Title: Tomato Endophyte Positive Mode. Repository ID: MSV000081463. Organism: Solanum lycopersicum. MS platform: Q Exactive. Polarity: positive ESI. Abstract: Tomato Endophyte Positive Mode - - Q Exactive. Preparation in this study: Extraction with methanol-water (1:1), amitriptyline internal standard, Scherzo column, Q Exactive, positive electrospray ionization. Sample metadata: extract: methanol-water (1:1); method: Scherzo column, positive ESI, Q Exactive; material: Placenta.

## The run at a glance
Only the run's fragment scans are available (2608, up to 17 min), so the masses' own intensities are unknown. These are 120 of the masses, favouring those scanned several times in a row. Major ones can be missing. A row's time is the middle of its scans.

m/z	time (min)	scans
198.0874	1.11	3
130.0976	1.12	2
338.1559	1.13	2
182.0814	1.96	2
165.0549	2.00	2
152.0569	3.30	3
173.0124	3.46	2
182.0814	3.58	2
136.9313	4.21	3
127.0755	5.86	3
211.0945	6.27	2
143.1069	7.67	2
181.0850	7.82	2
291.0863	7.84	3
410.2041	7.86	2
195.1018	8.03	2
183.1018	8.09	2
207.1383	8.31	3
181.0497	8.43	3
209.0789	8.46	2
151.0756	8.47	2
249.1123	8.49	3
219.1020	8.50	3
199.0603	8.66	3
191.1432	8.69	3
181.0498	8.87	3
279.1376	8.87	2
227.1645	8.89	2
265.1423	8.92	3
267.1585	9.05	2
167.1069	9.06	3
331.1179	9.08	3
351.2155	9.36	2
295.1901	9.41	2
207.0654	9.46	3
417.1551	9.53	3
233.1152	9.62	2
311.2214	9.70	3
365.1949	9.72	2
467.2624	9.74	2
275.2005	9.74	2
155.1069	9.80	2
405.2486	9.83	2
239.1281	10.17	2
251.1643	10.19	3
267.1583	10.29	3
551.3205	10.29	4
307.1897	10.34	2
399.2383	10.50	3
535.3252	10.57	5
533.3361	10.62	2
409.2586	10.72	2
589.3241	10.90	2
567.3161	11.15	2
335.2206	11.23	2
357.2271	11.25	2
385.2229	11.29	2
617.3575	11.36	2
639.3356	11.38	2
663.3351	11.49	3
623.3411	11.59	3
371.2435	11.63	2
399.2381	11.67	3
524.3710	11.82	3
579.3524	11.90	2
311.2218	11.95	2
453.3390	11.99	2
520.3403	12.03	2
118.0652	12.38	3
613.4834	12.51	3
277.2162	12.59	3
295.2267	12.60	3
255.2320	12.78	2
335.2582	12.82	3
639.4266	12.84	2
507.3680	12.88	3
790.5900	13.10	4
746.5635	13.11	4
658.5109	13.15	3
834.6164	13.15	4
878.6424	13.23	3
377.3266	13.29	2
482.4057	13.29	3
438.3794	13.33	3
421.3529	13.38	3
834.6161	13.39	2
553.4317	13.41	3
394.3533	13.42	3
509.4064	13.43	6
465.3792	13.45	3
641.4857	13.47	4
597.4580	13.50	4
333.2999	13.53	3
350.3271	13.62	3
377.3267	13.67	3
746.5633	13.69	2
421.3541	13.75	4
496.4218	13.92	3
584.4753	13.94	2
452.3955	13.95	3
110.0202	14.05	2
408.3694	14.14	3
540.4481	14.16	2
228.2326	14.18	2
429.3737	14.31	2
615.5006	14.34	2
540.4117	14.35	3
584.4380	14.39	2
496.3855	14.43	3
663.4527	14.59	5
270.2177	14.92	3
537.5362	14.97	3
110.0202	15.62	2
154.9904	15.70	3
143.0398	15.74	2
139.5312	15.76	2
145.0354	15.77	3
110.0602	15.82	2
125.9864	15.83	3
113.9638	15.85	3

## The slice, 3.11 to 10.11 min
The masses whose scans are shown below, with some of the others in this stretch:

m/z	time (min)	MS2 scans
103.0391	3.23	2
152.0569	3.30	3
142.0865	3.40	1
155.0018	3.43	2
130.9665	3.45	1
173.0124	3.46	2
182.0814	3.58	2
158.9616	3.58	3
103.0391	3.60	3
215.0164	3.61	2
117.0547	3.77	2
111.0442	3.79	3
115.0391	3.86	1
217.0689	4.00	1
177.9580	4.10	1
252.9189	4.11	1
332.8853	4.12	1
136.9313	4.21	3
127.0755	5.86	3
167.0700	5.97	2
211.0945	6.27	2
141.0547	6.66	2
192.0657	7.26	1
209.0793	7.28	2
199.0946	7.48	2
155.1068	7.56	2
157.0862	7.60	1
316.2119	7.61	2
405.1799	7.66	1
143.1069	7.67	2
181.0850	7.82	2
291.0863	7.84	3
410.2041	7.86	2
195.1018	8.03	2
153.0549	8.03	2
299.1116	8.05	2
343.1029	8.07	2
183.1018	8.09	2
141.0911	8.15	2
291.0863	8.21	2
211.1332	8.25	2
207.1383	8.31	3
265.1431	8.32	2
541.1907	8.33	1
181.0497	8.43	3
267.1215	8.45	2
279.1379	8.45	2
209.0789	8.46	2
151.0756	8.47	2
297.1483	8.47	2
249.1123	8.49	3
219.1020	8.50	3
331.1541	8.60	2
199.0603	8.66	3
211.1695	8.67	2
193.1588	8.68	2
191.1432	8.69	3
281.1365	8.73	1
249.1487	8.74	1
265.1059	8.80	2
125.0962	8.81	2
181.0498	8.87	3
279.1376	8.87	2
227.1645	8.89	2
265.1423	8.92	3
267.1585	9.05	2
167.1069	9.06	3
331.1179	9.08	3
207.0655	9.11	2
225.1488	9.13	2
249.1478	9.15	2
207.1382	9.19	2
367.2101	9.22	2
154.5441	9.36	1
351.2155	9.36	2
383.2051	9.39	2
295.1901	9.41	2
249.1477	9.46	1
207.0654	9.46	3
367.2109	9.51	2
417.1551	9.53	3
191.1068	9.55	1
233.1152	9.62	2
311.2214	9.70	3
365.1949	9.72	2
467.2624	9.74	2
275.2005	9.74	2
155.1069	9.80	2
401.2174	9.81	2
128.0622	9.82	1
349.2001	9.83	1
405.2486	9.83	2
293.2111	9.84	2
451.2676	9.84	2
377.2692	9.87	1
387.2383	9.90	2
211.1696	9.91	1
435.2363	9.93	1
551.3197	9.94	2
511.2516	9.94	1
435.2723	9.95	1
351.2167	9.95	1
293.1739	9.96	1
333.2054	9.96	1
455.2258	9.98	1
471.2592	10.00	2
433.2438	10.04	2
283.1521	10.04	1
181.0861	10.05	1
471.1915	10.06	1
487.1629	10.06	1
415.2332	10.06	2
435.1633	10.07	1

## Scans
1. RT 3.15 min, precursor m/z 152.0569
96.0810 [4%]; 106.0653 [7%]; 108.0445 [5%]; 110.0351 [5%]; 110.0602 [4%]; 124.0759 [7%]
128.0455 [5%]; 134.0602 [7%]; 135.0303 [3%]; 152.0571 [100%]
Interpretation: The ion is C5H6N5O+.

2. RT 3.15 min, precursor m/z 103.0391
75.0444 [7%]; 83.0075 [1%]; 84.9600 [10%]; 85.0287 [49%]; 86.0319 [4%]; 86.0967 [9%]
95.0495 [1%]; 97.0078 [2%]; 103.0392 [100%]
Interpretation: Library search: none. No confident formula. Mass differences fit H2O to 85.0287, CO to 75.0444. Small ions: 85.0287 C4H5O2+, 75.0444 C3H7O2+.

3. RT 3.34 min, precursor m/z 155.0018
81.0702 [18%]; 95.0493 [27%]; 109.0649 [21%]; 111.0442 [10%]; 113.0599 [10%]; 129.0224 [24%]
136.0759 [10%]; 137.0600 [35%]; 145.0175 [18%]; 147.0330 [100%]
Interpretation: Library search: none. No confident formula.

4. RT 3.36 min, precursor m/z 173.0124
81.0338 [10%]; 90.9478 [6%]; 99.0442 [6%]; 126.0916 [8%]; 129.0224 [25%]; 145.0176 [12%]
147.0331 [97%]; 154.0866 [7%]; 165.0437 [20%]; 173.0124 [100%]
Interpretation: Probably not a sample metabolite as such: calcium adduct ion, CaC5H9O4+.

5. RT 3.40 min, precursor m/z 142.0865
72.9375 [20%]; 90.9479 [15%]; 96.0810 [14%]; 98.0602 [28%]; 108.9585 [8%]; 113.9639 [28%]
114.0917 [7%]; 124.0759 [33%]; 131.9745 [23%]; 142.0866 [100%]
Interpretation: The ion is C7H12NO2+.

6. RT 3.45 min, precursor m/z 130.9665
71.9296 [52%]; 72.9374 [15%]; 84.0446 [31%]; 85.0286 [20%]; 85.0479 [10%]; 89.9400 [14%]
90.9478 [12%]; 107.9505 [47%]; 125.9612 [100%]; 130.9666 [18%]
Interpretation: Likely inorganic or metal-containing ion.

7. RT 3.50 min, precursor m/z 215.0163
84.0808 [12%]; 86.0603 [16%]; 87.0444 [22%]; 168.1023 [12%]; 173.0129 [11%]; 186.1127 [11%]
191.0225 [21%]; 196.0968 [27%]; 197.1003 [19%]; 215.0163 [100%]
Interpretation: Likely inorganic or metal-containing ion. A better scan would help confirm this.

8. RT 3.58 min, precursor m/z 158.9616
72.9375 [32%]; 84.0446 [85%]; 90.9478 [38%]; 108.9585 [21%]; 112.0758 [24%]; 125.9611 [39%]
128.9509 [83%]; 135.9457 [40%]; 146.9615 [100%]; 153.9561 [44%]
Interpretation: Likely salt cluster ion.

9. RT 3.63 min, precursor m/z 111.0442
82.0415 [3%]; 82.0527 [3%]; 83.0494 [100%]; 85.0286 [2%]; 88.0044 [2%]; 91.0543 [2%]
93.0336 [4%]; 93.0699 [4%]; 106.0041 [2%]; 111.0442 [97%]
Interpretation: Likely formula C6H6O2 ([M+H]+, ion C6H7O2+).
Fragment ions: 111.0442 C6H7O2+ precursor; 93.0336 C6H5O+ (H2O lost); 83.0494 C5H7O+ (CO lost)
Candidates for C6H6O2 [M+H]+, with the chance of each: Hydroquinone, Oc1ccc(O)cc1 (0.09); Resorcinol, Oc1cccc(O)c1 (0.06); Catechol, Oc1ccccc1O (0.06); 5-Methylfurfural, Cc1ccc(C=O)o1 (0.04); something else (0.75)

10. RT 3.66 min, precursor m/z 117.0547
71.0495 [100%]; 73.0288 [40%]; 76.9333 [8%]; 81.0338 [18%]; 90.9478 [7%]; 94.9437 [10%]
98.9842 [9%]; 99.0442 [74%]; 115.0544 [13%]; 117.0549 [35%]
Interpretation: Likely formula C5H8O3 ([M+H]+, ion C5H9O3+).
Fragment ions: 117.0549 C5H9O3+ precursor; 99.0442 C5H7O2+ (H2O lost); 81.0338 C5H5O+ (2 H2O lost); 73.0288 C3H5O2+ (C2H4O lost); 71.0495 C4H7O+ (CH2O2 lost)

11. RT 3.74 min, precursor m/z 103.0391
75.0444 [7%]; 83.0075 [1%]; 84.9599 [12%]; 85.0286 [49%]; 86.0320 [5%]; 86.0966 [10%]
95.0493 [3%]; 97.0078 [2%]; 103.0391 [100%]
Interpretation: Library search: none. No confident formula. Mass differences fit H2O to 85.0286, CO to 75.0444. Small ions: 85.0286 C4H5O2+, 75.0444 C3H7O2+.

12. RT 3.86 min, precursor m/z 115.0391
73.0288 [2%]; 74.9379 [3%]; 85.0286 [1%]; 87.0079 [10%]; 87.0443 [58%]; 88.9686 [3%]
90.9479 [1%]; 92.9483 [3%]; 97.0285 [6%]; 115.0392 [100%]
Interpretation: Likely formula C5H6O3 ([M+H]+, ion C5H7O3+).
Fragment ions: 115.0392 C5H7O3+ precursor; 97.0285 C5H5O2+ (H2O lost); 87.0443 C4H7O2+ (CO lost); 87.0079 C3H3O3+ (C2H4 lost)
Candidates for C5H6O3 [M+H]+, with the chance of each: 2,3-dihydro-1,4-dioxepin-5-one, O=C1C=COCCO1 (0.10); 2H-pyran-4,5-diol, OC1=CCOC=C1O (0.03); something else (0.87)

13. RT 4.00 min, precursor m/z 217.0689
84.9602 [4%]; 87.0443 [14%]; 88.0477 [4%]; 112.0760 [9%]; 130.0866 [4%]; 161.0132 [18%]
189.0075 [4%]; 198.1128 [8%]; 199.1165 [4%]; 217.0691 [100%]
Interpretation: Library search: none. No confident formula. Small ions: 112.0760 C6H10NO+, 87.0443 C4H7O2+.

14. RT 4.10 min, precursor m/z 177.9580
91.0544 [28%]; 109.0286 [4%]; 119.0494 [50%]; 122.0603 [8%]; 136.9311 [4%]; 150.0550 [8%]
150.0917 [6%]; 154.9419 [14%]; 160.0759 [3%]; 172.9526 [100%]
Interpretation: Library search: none. No confident formula.

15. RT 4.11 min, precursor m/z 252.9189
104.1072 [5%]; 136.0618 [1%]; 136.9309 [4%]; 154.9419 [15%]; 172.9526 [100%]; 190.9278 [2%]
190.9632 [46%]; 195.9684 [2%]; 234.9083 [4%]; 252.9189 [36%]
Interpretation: Likely inorganic or metal-containing ion.

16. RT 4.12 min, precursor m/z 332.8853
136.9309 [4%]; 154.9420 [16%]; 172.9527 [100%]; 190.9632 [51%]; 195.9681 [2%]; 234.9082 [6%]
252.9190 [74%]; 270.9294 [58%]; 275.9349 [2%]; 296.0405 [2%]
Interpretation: Likely inorganic or metal-containing ion.

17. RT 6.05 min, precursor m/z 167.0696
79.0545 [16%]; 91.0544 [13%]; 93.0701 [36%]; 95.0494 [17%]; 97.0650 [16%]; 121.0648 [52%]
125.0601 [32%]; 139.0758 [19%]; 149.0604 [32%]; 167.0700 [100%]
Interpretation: Likely formula C9H10O3 ([M+H]+, ion C9H11O3+).
Fragment ions: 167.0700 C9H11O3+ precursor; 149.0604 C9H9O2+ (H2O lost); 139.0758 C8H11O2+ (CO lost); 125.0601 C7H9O2+ (C2H2O lost); 121.0648 C8H9O+ (CH2O2 lost); 97.0650 C6H9O+ (C3H2O2 lost); 95.0494 C6H7O+ (C3H4O2 lost); 93.0701 C7H9+ (C2H2O3 lost); 91.0544 C7H7+ (C2H4O3 lost); 79.0545 C6H7+ (C3H4O3 lost)

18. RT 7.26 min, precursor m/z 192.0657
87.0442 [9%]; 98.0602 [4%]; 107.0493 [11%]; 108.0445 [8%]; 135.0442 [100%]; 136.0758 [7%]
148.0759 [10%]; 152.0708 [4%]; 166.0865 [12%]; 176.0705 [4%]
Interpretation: The ion is C10H10NO3+.
Fragment ions: 148.0759 C9H10NO+ (CO2 lost); 136.0758 C8H10NO+ (C2O2 lost); 135.0442 C8H7O2+ (C2H3NO lost); 108.0445 C6H6NO+ (C4H4O2 lost); 107.0493 C7H7O+ (C3H3NO2 lost); 87.0442 C4H7O2+ (C6H3NO lost)

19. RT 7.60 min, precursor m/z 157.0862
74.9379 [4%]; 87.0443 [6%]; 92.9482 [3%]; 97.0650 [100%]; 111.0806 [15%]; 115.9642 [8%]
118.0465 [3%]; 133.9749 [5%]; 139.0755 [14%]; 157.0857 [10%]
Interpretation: Likely formula C8H12O3 ([M+H]+, ion C8H13O3+).
Fragment ions: 157.0857 C8H13O3+ precursor; 139.0755 C8H11O2+ (H2O lost); 111.0806 C7H11O+ (CH2O2 lost); 97.0650 C6H9O+ (C2H4O2 lost); 87.0443 C4H7O2+ (C4H6O lost)
Candidates for C8H12O3 [M+H]+, with the chance of each: 6-(2-oxopropyl)oxan-2-one, CC(=O)CC1CCCC(=O)O1 (0.14); 5-butanoyloxolan-2-one, CCCC(=O)C1CCC(=O)O1 (0.08); 3-(3-oxobutyl)oxolan-2-one, CC(=O)CCC1CCOC1=O (0.04); something else (0.74)

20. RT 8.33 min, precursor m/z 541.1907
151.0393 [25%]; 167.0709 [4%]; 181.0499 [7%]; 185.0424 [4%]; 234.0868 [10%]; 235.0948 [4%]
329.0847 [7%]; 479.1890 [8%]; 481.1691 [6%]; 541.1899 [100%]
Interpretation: Likely formula C23H34O13 ([M+Na]+, ion C23H34NaO13+). A better scan would help confirm this.
Fragment ions: 541.1899 C23H34NaO13+ precursor; 481.1691 C21H30NaO11+ (C2H4O2 lost); 479.1890 C22H32NaO10+ (CH2O3 lost); 329.0847 C12H18NaO9+; 235.0948 C11H16NaO4+; 234.0868 C11H15NaO4+•; 185.0424 C6H10NaO5+; 181.0499 C9H9O4+; 167.0709 C9H11O3+; 151.0393 C8H7O3+

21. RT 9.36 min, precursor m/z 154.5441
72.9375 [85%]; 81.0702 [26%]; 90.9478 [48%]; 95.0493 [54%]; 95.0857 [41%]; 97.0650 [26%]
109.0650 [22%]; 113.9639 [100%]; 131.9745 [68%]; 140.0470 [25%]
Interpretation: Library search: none. No confident formula.

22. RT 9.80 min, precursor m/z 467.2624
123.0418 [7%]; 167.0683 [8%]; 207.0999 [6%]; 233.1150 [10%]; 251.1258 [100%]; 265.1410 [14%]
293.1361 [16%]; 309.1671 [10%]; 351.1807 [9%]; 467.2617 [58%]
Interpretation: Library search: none. Tentative formulas, best first: C23H40NaO8+, score 0.30.

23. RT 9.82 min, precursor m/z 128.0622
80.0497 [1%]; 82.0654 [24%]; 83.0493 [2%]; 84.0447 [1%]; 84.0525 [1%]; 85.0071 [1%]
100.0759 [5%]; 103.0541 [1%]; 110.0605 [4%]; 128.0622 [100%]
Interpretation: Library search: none. No confident formula.

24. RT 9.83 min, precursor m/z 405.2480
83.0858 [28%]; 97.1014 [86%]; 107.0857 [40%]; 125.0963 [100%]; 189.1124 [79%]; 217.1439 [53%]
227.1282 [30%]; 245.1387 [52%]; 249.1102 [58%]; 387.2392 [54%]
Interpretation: Tentative composition C20H37O8+.
Fragment ions: 387.2392 C20H35O7+ (H2O lost); 245.1387 C12H21O5+ (C8H16O3 lost); 227.1282 C12H19O4+ (C8H18O4 lost); 217.1439 C11H21O4+ (C9H16O4 lost); 189.1124 C9H17O4+; 125.0963 C8H13O+; 107.0857 C8H11+; 97.1014 C7H13+; 83.0858 C6H11+

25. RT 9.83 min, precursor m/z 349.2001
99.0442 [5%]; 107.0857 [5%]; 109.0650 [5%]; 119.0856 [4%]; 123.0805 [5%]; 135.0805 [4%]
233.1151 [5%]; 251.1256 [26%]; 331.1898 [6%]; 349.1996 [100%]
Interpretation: Tentative composition C18H30NaO5+.
Fragment ions: 349.1996 C18H30NaO5+ precursor; 331.1898 C18H28NaO4+ (H2O lost); 251.1256 C12H20NaO4+ (C6H10O lost); 233.1151 C12H18NaO3+ (C6H12O2 lost); 135.0805 C9H11O+; 123.0805 C8H11O+; 119.0856 C9H11+; 109.0650 C7H9O+; 107.0857 C8H11+; 99.0442 C5H7O2+

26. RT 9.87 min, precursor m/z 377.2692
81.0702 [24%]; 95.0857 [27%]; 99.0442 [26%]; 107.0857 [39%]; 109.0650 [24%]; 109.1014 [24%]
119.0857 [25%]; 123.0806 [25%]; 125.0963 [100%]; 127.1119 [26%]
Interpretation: Tentative composition C23H37O4+. A better scan would help confirm this.
Fragment ions: 127.1119 C8H15O+; 125.0963 C8H13O+; 123.0806 C8H11O+; 119.0857 C9H11+; 109.1014 C8H13+; 109.0650 C7H9O+; 107.0857 C8H11+; 99.0442 C5H7O2+; 95.0857 C7H11+; 81.0702 C6H9+

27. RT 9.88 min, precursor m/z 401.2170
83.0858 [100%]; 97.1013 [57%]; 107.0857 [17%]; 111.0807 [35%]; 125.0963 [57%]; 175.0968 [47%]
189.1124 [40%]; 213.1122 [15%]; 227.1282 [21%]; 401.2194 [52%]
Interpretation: Tentative composition C20H33O8+.
Fragment ions: 401.2194 C20H33O8+ precursor; 227.1282 C12H19O4+ (C8H14O4 lost); 213.1122 C11H17O4+ (C9H16O4 lost); 189.1124 C9H17O4+; 175.0968 C8H15O4+; 125.0963 C8H13O+; 111.0807 C7H11O+; 107.0857 C8H11+; 97.1013 C7H13+; 83.0858 C6H11+

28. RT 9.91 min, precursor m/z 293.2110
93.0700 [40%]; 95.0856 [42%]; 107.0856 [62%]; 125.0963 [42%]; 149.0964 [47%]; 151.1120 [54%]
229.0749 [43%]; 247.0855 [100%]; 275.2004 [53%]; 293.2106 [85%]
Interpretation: The ion is C18H29O3+.
Fragment ions: 293.2106 C18H29O3+ precursor; 275.2004 C18H27O2+ (H2O lost); 151.1120 C10H15O+ (C8H14O2 lost); 149.0964 C10H13O+ (C8H16O2 lost); 125.0963 C8H13O+ (C10H16O2 lost); 107.0856 C8H11+ (C10H18O3 lost); 95.0856 C7H11+ (C11H18O3 lost); 93.0700 C7H9+

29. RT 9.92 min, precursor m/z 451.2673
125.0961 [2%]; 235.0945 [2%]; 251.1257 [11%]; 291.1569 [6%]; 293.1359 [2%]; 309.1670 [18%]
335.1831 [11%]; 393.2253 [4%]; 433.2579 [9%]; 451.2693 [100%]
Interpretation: Tentative composition C23H40NaO7+. This spectrum alone may not be enough to confirm it.
Fragment ions: 451.2693 C23H40NaO7+ precursor; 433.2579 C23H38NaO6+ (H2O lost); 393.2253 C20H34NaO6+ (C3H6O lost); 335.1831 C17H28NaO5+ (C6H12O2 lost); 309.1670 C15H26NaO5+ (C8H14O2 lost); 293.1359 C14H22NaO5+ (C9H18O2 lost); 291.1569 C15H24NaO4+ (C8H16O3 lost); 251.1257 C12H20NaO4+; 235.0945 C11H16NaO4+; 125.0961 C8H13O+

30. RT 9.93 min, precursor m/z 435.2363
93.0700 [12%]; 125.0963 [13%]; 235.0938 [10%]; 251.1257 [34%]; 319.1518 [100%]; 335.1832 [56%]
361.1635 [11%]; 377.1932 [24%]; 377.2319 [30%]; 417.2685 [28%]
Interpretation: Likely formula C22H36O7 ([M+Na]+, ion C22H36NaO7+).
Fragment ions: 377.1932 C19H30NaO6+ (C3H6O lost); 361.1635 C18H26NaO6+ (C4H10O lost); 335.1832 C17H28NaO5+ (C5H8O2 lost); 319.1518 C16H24NaO5+ (C6H12O2 lost); 251.1257 C12H20NaO4+ (C10H16O3 lost); 235.0938 C11H16NaO4+; 125.0963 C8H13O+; 93.0700 C7H9+

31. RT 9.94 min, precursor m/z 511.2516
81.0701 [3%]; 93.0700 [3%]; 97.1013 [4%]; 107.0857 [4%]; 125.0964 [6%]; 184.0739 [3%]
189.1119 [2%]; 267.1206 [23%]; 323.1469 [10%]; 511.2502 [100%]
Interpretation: Tentative composition C24H40NaO10+.
Fragment ions: 511.2502 C24H40NaO10+ precursor; 323.1469 C15H24NaO6+ (C9H16O4 lost); 267.1206 C12H20NaO5+; 189.1119 C9H17O4+; 125.0964 C8H13O+; 107.0857 C8H11+; 97.1013 C7H13+; 93.0700 C7H9+; 81.0701 C6H9+

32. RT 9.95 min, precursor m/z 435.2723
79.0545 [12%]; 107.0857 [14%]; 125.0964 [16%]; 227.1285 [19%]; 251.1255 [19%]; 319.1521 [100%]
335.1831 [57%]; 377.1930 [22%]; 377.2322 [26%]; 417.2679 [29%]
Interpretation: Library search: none. Tentative formulas, best first: C23H40NaO6+, score 0.13. Small ions: 125.0964 C8H13O+, 107.0857 C8H11+, 79.0545 C6H7+.

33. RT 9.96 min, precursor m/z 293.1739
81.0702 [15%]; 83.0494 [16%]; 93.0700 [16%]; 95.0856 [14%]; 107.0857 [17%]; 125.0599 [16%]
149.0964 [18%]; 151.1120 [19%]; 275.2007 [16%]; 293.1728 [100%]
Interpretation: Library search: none. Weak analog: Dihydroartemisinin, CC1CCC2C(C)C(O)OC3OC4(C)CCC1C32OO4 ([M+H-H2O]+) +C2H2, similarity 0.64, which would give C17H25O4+. Tentative formulas, best first: C17H25O4+, score 0.76. The first would be C17H24O4 as [M+H]+. If C17H25O4+: peaks explained: 151.1120 C10H15O+, 149.0964 C10H13O+, 125.0599 C7H9O2+, 107.0857 C8H11+, 95.0856 C7H11+, 93.0700 C7H9+, 83.0494 C5H7O+, 81.0702 C6H9+.

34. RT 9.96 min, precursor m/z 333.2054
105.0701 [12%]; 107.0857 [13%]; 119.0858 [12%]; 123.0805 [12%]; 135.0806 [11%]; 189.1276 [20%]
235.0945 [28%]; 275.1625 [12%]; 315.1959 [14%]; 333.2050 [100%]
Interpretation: The ion is C20H29O4+.
Fragment ions: 333.2050 C20H29O4+ precursor; 315.1959 C20H27O3+ (H2O lost); 189.1276 C13H17O+ (C7H12O3 lost); 135.0806 C9H11O+ (C11H18O3 lost); 123.0805 C8H11O+; 119.0858 C9H11+; 107.0857 C8H11+; 105.0701 C8H9+

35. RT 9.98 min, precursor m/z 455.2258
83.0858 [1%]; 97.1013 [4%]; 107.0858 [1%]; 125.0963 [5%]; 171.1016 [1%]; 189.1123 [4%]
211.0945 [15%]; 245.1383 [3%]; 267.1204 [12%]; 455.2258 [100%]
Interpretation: Tentative composition C21H36NaO9+.
Fragment ions: 455.2258 C21H36NaO9+ precursor; 267.1204 C12H20NaO5+ (C9H16O4 lost); 245.1383 C12H21O5+; 211.0945 C9H16NaO4+; 189.1123 C9H17O4+; 171.1016 C9H15O3+; 125.0963 C8H13O+; 107.0858 C8H11+; 97.1013 C7H13+; 83.0858 C6H11+

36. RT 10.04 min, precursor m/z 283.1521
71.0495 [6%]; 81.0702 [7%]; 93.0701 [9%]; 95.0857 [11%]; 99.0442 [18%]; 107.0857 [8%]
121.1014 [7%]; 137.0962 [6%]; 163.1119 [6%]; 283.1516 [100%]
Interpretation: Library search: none. Tentative formulas, best first: C13H24NaO5+, score 0.39. Small ions: 121.1014 C9H13+, 107.0857 C8H11+, 99.0442 C5H7O2+, 95.0857 C7H11+, 93.0701 C7H9+, 81.0702 C6H9+, 71.0495 C4H7O+.

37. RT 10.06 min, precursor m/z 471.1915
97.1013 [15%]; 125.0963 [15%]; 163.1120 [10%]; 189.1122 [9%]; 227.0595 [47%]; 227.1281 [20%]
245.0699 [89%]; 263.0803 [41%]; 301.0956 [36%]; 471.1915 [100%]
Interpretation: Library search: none. Tentative formulas, best first: C19H37O9P2+, score 0.20. Small ions: 163.1120 C11H15O+, 125.0963 C8H13O+, 97.1013 C7H13+.

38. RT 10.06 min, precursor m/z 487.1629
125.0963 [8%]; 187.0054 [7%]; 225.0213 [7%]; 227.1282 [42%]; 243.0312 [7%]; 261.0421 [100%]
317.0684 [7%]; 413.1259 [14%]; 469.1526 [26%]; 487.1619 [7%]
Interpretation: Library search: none. Tentative formulas, best first: C25H28ClN2O6+, score 0.12; C21H28N4NaO6S+, score 0.08. Mass differences fit H2O to 469.1526. Small ions: 125.0963 C8H13O+.

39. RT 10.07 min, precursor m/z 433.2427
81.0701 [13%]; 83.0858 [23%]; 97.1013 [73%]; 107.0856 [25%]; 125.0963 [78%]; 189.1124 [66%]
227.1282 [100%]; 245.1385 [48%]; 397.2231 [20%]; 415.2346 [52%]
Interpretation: Probably not a sample metabolite as such: magnesium adduct ion, MgC18H39N3O5S+.

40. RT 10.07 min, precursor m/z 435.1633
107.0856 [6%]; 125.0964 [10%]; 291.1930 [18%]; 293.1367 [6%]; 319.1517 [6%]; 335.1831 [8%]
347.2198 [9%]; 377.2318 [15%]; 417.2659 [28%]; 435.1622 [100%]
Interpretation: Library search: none. No confident formula. Small ions: 125.0964 C8H13O+, 107.0856 C8H11+.

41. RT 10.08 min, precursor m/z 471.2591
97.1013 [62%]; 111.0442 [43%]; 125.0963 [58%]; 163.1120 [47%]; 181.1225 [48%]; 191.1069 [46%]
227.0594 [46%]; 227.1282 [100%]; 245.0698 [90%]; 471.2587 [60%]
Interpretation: Likely formula C24H38O9 ([M+H]+, ion C24H39O9+).
Fragment ions: 471.2587 C24H39O9+ precursor; 227.1282 C12H19O4+; 191.1069 C12H15O2+; 181.1225 C11H17O2+; 163.1120 C11H15O+; 125.0963 C8H13O+; 111.0442 C6H7O2+; 97.1013 C7H13+

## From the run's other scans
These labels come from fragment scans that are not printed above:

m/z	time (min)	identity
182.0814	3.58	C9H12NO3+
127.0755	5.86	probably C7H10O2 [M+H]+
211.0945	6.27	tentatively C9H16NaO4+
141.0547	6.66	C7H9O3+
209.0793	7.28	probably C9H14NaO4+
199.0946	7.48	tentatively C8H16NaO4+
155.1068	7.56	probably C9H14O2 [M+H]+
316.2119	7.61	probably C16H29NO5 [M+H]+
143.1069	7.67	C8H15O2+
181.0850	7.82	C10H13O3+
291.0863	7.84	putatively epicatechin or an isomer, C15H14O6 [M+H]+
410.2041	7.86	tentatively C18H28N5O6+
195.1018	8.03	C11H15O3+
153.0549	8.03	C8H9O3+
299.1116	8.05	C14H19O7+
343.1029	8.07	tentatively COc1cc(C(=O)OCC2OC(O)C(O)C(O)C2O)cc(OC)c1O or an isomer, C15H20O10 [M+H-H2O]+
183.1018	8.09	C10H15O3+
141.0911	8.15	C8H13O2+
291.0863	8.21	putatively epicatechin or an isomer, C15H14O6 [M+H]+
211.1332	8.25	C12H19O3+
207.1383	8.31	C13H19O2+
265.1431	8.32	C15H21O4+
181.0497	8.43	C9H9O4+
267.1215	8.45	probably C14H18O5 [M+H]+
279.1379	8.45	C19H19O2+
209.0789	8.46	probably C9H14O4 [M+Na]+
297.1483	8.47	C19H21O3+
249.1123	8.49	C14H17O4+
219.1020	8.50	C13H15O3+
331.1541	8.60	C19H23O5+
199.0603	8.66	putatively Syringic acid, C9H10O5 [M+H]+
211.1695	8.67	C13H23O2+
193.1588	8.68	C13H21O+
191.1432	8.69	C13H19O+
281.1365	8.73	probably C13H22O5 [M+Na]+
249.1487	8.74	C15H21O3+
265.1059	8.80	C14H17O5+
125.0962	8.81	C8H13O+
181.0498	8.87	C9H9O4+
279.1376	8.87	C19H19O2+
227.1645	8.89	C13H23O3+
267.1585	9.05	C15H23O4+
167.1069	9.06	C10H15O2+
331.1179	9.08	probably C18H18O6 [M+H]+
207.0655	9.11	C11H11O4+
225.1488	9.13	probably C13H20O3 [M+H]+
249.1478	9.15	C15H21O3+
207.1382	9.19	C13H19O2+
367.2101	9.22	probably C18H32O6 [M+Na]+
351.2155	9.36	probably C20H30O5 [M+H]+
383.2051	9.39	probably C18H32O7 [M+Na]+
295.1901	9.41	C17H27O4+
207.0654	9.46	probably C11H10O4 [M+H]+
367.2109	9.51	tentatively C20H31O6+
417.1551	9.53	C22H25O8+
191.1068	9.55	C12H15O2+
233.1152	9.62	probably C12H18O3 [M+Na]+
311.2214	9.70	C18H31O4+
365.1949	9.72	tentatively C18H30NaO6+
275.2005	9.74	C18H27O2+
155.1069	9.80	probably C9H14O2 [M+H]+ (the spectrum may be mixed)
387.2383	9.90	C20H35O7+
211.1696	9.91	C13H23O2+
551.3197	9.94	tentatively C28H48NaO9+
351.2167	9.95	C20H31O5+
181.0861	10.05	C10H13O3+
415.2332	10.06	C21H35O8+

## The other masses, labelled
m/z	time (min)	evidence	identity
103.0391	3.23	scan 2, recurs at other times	unlabelled (perhaps background, or a peak's tail)
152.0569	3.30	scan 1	probably C5H6N5O+
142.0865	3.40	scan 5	probably C7H12NO2+
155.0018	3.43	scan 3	unlabelled
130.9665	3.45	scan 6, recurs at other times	probably an inorganic or metal-containing ion (perhaps background, or a peak's tail)
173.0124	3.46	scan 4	probably a calcium adduct ion
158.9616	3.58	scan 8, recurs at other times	probably a salt cluster ion (perhaps background, or a peak's tail)
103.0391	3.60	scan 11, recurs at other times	unlabelled (perhaps background, or a peak's tail)
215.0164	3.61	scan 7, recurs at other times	probably an inorganic or metal-containing ion (perhaps background, or a peak's tail)
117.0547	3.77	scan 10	probably C5H8O3 [M+H]+
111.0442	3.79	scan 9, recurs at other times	probably C6H6O2 [M+H]+ (perhaps background, or a peak's tail)
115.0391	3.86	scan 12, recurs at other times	probably C5H6O3 [M+H]+ (perhaps background, or a peak's tail)
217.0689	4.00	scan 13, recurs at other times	unlabelled (perhaps background, or a peak's tail)
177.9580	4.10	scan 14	unlabelled
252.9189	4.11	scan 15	probably an inorganic or metal-containing ion
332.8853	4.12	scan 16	probably an inorganic or metal-containing ion
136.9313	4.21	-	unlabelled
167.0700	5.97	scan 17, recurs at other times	probably C9H10O3 [M+H]+ (perhaps background, or a peak's tail)
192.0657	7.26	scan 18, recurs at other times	C10H10NO3+ (perhaps background, or a peak's tail)
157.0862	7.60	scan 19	probably C8H12O3 [M+H]+
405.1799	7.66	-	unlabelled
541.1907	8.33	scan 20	probably C23H34O13 [M+Na]+
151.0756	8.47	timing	probably [M+H-2H2O]+ of the molecule that gives 209.0789 (C9H14O4)
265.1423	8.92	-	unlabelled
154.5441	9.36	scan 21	unlabelled
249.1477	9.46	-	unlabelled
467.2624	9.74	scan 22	unlabelled
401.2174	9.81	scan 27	tentatively C20H33O8+
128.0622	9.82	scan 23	unlabelled
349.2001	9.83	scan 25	tentatively C18H30NaO5+
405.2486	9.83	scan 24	tentatively C20H37O8+
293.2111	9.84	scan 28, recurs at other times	C18H29O3+ (perhaps background, or a peak's tail)
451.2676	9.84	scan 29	tentatively C23H40NaO7+
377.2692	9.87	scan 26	tentatively C23H37O4+
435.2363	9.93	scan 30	probably C22H36O7 [M+Na]+
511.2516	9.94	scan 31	tentatively C24H40NaO10+
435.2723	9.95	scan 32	unlabelled
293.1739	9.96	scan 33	unlabelled
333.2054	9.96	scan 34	C20H29O4+
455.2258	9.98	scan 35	tentatively C21H36NaO9+
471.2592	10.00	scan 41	probably C24H38O9 [M+H]+
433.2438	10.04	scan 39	probably a magnesium adduct ion
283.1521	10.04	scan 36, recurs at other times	unlabelled (perhaps background, or a peak's tail)
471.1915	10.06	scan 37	unlabelled
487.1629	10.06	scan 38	unlabelled
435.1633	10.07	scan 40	unlabelled

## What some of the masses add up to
- At 8.46 min, 2 masses probably come from one molecule, C9H14O4: 209.0789 [M+Na]+ and 151.0756 [M+H-2H2O]+.